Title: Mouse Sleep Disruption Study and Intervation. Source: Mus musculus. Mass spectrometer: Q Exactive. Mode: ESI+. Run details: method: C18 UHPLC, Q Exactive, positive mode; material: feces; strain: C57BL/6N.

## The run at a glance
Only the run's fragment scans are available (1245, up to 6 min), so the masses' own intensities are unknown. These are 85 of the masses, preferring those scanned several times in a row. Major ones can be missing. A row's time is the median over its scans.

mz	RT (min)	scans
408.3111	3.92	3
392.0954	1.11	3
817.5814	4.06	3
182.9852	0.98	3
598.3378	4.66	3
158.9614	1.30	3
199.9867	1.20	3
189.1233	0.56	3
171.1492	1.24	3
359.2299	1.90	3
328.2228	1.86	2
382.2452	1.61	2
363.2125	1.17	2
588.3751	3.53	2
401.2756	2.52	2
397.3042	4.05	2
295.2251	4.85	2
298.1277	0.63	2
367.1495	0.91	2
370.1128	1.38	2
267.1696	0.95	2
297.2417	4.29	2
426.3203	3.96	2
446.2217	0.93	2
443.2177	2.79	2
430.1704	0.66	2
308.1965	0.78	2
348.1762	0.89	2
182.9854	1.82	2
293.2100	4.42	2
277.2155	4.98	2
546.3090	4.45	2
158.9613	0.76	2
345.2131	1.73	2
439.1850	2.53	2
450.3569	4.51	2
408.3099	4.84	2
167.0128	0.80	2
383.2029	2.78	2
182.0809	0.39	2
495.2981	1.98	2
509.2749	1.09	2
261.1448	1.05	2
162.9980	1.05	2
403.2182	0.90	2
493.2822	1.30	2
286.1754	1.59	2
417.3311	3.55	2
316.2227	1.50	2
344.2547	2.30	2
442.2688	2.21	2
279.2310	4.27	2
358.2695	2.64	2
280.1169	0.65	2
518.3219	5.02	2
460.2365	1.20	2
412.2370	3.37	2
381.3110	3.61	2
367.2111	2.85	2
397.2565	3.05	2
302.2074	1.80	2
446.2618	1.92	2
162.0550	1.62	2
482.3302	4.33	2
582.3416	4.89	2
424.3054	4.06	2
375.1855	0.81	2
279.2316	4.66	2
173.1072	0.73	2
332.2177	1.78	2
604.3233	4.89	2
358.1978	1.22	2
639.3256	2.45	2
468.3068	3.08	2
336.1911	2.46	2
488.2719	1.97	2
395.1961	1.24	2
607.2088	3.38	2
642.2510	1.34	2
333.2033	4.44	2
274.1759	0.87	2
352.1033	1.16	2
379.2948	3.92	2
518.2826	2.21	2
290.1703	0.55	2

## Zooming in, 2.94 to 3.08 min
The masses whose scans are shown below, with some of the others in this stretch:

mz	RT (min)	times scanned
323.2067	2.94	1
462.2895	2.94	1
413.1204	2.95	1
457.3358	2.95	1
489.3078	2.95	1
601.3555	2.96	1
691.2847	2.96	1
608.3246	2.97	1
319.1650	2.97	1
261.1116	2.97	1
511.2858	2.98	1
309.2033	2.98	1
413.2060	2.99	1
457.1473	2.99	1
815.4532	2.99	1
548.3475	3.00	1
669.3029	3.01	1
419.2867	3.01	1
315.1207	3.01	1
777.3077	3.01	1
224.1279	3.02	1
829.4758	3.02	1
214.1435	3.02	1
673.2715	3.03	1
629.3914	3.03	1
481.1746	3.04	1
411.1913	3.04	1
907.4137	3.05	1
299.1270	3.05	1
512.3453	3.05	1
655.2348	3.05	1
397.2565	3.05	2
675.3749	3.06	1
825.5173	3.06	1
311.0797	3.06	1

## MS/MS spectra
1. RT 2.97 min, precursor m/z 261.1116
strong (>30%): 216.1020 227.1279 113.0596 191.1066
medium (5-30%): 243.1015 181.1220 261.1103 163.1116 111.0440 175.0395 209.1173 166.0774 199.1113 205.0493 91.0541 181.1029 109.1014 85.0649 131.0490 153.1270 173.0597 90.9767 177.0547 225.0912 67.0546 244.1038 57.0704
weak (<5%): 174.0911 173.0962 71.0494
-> Likely formula C15H16O4 ([M+H]+, ion C15H17O4+).

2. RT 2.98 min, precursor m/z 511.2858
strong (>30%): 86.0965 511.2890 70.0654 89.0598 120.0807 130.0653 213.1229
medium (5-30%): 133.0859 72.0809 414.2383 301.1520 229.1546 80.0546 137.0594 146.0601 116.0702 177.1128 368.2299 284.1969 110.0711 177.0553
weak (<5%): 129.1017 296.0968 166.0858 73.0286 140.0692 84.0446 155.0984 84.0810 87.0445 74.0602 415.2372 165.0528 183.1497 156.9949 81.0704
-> Likely formula C26H40N4O5 ([M+Na]+, ion C26H40N4NaO5+). Class: Polypeptides.
Peak assignments: 70.0654 C4H8N+; 72.0809 C4H10N+; 73.0286 C3H5O2+; 74.0602 C3H8NO+; 84.0446 C4H6NO+; 84.0810 C5H10N+; 86.0965 C5H12N+; 87.0445 C4H7O2+; 110.0711 C5H8N3+; 116.0702 C5H10NO2+; 120.0807 C8H10N+; 129.1017 C6H13N2O+; 130.0653 C9H8N+; 137.0594 C8H9O2+; 146.0601 C9H8NO+; 165.0528 C7H10NaO3+; 166.0858 C9H12NO2+; 177.0553 C10H9O3+; 213.1229 C10H17N2O3+; 229.1546 C11H21N2O3+; 368.2299 C20H31N3NaO2+ loss of C6H9NO3; 511.2890 precursor

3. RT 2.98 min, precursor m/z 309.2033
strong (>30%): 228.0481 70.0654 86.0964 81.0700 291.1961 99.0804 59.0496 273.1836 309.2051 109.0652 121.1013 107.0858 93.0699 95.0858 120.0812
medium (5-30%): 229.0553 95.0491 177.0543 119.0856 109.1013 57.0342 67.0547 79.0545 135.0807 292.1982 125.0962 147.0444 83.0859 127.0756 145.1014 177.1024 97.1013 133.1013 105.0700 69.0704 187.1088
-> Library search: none. No formula scored well. Mass differences fit 2 H2O to 273.1836. By mass alone: 127.0756 C7H11O2+, 125.0962 C8H13O+, 109.1013 C8H13+, 109.0652 C7H9O+, 107.0858 C8H11+, 105.0700 C8H9+, 97.1013 C7H13+, 95.0858 C7H11+, 93.0699 C7H9+, 86.0964 C5H12N+, 83.0859 C6H11+, 81.0700 C6H9+, 79.0545 C6H7+, 70.0654 C4H8N+, 69.0704 C5H9+, 67.0547 C5H7+, 59.0496 C3H7O+, 57.0342 C3H5O+.

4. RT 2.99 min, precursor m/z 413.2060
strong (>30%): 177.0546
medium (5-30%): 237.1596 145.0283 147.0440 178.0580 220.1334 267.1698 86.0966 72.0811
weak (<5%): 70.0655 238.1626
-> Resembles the [M+H]+ spectrum of Diferuloyl putrescine (COc1cc(C=CC(=O)NCCCCNC(=O)C=Cc2ccc(O)c(OC)c2)ccc1O, m/z 441.2020); the precursor differs by -CO. Likely C23H28N2O5, observed as [M+H]+. The scaffold is a hypothesis.
Peak assignments: 145.0283 C9H5O2+; 177.0546 C10H9O3+; 220.1334 C13H18NO2+ loss of C10H11NO3; 237.1596 C13H21N2O2+ loss of C10H8O3

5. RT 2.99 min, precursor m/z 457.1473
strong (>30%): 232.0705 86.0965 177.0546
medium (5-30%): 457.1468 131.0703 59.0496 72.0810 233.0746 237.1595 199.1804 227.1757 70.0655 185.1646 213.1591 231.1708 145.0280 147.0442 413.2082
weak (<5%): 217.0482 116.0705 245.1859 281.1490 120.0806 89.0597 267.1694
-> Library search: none. No formula scored well. By mass alone: 86.0965 C5H12N+, 72.0810 C4H10N+, 70.0655 C4H8N+, 59.0496 C3H7O+.

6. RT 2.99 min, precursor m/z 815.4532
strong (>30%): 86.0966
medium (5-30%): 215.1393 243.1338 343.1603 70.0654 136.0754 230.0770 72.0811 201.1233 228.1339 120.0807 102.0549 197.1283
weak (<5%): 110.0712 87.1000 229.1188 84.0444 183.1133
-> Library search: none. No formula scored well. By mass alone: 120.0807 C8H10N+, 102.0549 C4H8NO2+, 86.0966 C5H12N+, 72.0811 C4H10N+, 70.0654 C4H8N+.

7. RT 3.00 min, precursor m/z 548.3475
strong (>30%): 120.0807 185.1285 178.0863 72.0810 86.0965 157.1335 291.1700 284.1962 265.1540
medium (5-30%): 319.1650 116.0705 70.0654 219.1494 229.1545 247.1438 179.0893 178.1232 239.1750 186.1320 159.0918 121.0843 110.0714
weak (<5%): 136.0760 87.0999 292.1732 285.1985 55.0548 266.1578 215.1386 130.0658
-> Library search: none. Formula candidates: C33H46N3O4+ 0.13. By mass alone: 159.0918 C10H11N2+, 120.0807 C8H10N+, 116.0705 C5H10NO2+, 86.0965 C5H12N+, 72.0810 C4H10N+, 70.0654 C4H8N+.

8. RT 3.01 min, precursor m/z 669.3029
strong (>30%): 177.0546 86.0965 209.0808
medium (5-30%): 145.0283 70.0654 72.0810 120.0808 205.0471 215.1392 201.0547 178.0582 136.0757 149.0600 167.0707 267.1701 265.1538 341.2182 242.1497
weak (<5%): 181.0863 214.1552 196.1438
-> Ion formula probably C35H45N2O11+. This scan alone may not settle the call.
Peak assignments: 70.0654 C4H8N+; 72.0810 C4H10N+; 86.0965 C5H12N+; 120.0808 C8H10N+; 136.0757 C8H10NO+; 145.0283 C9H5O2+; 149.0600 C9H9O2+; 167.0707 C9H11O3+; 177.0546 C10H9O3+; 201.0547 C12H9O3+; 209.0808 C11H13O4+; 215.1392 C10H19N2O3+; 265.1538 C14H21N2O3+; 267.1701 C14H23N2O3+; 341.2182 C15H33O8+

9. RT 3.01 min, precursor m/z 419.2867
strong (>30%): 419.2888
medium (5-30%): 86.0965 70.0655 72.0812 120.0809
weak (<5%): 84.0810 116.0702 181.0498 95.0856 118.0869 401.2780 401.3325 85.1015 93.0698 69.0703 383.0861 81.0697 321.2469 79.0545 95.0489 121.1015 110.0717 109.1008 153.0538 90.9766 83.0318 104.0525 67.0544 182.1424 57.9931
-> Ion formula probably C22H40N2NaO4+. This ion alone may not settle the call.
Peak assignments: 57.9931 CNO2+; 67.0544 C5H7+; 69.0703 C5H9+; 70.0655 C4H8N+; 72.0812 C4H10N+; 79.0545 C6H7+; 81.0697 C6H9+; 84.0810 C5H10N+; 85.1015 C6H13+; 86.0965 C5H12N+; 93.0698 C7H9+; 95.0489 C6H7O+; 95.0856 C7H11+; 109.1008 C8H13+; 116.0702 C5H10NO2+; 118.0869 C5H12NO2+; 120.0809 C8H10N+; 121.1015 C9H13+; 153.0538 C8H9O3+; 181.0498 C9H9O4+; 401.2780 C22H38N2NaO3+ loss of H2O; 419.2888 precursor

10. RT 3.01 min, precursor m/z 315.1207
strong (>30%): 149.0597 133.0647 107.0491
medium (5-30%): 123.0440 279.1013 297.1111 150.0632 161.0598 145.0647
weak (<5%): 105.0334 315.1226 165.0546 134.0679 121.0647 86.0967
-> Likely formula C18H18O5 ([M+H]+, ion C18H19O5+). Class: Furanoid lignans.
Peak assignments: 105.0334 C7H5O+; 107.0491 C7H7O+; 123.0440 C7H7O2+ loss of C11H12O3; 133.0647 C9H9O+ loss of C9H10O4; 145.0647 C10H9O+ loss of C8H10O4; 149.0597 C9H9O2+ loss of C9H10O3; 161.0598 C10H9O2+ loss of C8H10O3; 165.0546 C9H9O3+ loss of C9H10O2; 279.1013 C18H15O3+ loss of 2 H2O; 297.1111 C18H17O4+ loss of H2O; 315.1226 precursor
Possible structures for C18H18O5 [M+H]+ (probability): 4-Hydroxyenterolactone, O=C1OCC(Cc2cccc(O)c2)C1Cc1ccc(O)c(O)c1 0.23; 4'-Hydroxyenterolactone, O=C1OCC(Cc2ccc(O)c(O)c2)C1Cc1cccc(O)c1 0.20; 5-Hydroxyenterolactone, O=C1OCC(Cc2cccc(O)c2)C1Cc1cc(O)cc(O)c1 0.06; 2'-Hydroxyenterolactone, O=C1OCC(Cc2cccc(O)c2O)C1Cc1cccc(O)c1 0.05; other 0.46

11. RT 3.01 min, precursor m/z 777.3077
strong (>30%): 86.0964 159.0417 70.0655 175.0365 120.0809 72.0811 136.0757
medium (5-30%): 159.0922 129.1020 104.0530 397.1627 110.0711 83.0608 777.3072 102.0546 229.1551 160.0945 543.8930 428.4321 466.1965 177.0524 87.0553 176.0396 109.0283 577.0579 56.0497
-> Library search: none. No formula scored well. By mass alone: 120.0809 C8H10N+, 110.0711 C5H8N3+, 102.0546 C4H8NO2+, 87.0553 C3H7N2O+, 86.0964 C5H12N+, 83.0608 C4H7N2+, 72.0811 C4H10N+, 70.0655 C4H8N+, 56.0497 C3H6N+.

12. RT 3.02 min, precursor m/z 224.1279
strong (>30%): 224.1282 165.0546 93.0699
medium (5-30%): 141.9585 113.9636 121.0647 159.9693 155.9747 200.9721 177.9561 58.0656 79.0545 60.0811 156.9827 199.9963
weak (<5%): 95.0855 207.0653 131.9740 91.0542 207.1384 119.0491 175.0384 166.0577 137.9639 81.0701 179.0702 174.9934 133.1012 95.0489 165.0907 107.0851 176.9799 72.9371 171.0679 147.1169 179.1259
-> Ion formula probably C12H18NO3+.
Peak assignments: 58.0656 C3H8N+ loss of C9H10O3; 60.0811 C3H10N+ loss of C9H8O3; 79.0545 C6H7+ loss of C6H11NO3; 81.0701 C6H9+ loss of C6H9NO3; 91.0542 C7H7+ loss of C5H11NO3; 93.0699 C7H9+ loss of C5H9NO3; 95.0489 C6H7O+ loss of C6H11NO2; 95.0855 C7H11+ loss of C5H7NO3; 119.0491 C8H7O+ loss of C4H11NO2; 121.0647 C8H9O+ loss of C4H9NO2; 133.1012 C10H13+ loss of C2H5NO3; 165.0546 C9H9O3+ loss of C3H9N; 179.0702 C10H11O3+ loss of C2H7N; 224.1282 precursor

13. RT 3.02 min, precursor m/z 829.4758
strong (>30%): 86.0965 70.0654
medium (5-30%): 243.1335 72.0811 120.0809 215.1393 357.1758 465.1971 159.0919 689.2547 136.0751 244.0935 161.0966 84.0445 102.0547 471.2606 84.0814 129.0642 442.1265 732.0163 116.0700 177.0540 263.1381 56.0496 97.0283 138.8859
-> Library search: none. No formula scored well. By mass alone: 159.0919 C10H11N2+, 120.0809 C8H10N+, 116.0700 C5H10NO2+, 102.0547 C4H8NO2+, 86.0965 C5H12N+, 84.0814 C5H10N+, 84.0445 C4H6NO+, 72.0811 C4H10N+, 70.0654 C4H8N+, 56.0496 C3H6N+.

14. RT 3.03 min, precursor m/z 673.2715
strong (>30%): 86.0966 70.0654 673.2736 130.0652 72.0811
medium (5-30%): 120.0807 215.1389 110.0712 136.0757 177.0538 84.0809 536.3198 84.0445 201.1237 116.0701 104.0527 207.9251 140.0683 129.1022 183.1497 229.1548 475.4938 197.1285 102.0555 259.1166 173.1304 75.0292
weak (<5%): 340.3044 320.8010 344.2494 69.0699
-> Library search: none. No formula scored well. By mass alone: 130.0652 C9H8N+, 120.0807 C8H10N+, 116.0701 C5H10NO2+, 102.0555 C4H8NO2+, 86.0966 C5H12N+, 84.0809 C5H10N+, 84.0445 C4H6NO+, 72.0811 C4H10N+, 70.0654 C4H8N+.

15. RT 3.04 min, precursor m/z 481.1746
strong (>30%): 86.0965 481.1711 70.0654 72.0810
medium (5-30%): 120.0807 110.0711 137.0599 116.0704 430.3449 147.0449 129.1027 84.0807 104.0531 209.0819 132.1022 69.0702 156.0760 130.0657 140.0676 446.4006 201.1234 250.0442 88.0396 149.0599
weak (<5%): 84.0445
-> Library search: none. No formula scored well. By mass alone: 156.0760 C6H10N3O2+, 132.1022 C6H14NO2+, 130.0657 C9H8N+, 129.1027 C6H13N2O+, 120.0807 C8H10N+, 116.0704 C5H10NO2+, 110.0711 C5H8N3+, 88.0396 C3H6NO2+, 86.0965 C5H12N+, 84.0807 C5H10N+, 72.0810 C4H10N+, 70.0654 C4H8N+, 69.0702 C5H9+.

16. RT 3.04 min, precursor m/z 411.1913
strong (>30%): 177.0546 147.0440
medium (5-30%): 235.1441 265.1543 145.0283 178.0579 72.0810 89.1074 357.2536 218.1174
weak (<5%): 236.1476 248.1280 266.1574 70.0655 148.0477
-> [M+H]+ of C23H26N2O5, probably COc1cc(C=CC(=O)NCCCCNC(=O)C=Cc2ccc(O)cc2)ccc1O. Class: Cinnamic acids and derivatives.
Peak assignments: 72.0810 C4H10N+; 89.1074 C4H13N2+; 145.0283 C9H5O2+; 147.0440 C9H7O2+ coumaroyl acylium; 177.0546 C10H9O3+ feruloyl acylium; 218.1174 C13H16NO2+ from *CCCCNC(=O)C=Cc1ccc(O)cc1; 235.1441 C13H19N2O2+ from *NCCCCNC(=O)C=Cc1ccc(O)cc1; 265.1543 C14H21N2O3+ loss of C9H6O2
Possible structures for C23H26N2O5 [M+H]+ (probability): COc1cc(C=CC(=O)NCCCCNC(=O)C=Cc2ccc(O)cc2)ccc1O 0.71; Coumaroyl feruloylputrescine, COc1cc(C=CC(=O)N(CCCCN)C(=O)C=Cc2ccc(O)cc2)ccc1O 0.04; other 0.25

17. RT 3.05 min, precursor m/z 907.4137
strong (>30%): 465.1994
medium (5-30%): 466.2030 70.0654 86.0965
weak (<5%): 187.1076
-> Ion formula probably C48H60N4NaO12+. This ion alone may not settle the call.
Peak assignments: 70.0654 C4H8N+; 86.0965 C5H12N+

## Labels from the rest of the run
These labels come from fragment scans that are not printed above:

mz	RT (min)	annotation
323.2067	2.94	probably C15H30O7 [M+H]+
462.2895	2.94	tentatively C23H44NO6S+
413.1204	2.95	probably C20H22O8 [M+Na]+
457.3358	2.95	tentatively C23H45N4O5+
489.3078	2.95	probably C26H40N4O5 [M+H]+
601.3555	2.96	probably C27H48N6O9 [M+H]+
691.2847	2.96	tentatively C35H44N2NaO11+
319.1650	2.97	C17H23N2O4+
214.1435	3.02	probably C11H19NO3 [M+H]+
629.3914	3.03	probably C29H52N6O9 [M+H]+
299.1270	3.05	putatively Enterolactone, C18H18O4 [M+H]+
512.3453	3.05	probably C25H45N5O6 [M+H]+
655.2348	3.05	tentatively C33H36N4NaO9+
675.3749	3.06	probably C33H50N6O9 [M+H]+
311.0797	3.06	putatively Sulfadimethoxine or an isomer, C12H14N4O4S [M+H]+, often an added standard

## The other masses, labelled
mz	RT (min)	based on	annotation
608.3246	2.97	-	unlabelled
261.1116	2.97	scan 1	probably C15H16O4 [M+H]+
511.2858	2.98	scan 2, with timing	probably [M+Na]+ of the molecule that gives 489.3078 (C26H40N4O5)
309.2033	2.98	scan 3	unlabelled
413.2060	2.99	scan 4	probably C23H28N2O5 [M+H]+
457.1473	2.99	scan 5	unlabelled
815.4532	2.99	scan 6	unlabelled
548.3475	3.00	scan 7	unlabelled
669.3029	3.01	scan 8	tentatively C35H45N2O11+
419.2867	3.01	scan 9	tentatively C22H40N2NaO4+
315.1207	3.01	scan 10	probably C18H18O5 [M+H]+
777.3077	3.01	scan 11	unlabelled
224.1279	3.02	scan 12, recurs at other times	tentatively C12H18NO3+ (perhaps background, or a peak's tail)
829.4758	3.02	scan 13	unlabelled
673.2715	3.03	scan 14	unlabelled
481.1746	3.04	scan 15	unlabelled
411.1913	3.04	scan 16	likely COc1cc(C=CC(=O)NCCCCNC(=O)C=Cc2ccc(O)cc2)ccc1O, C23H26N2O5 [M+H]+
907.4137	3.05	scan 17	tentatively C48H60N4NaO12+
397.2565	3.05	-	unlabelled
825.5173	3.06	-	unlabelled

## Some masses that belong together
- At 2.95 min, 2 masses probably come from one molecule, C26H40N4O5: 489.3078 [M+H]+ and 511.2858 [M+Na]+.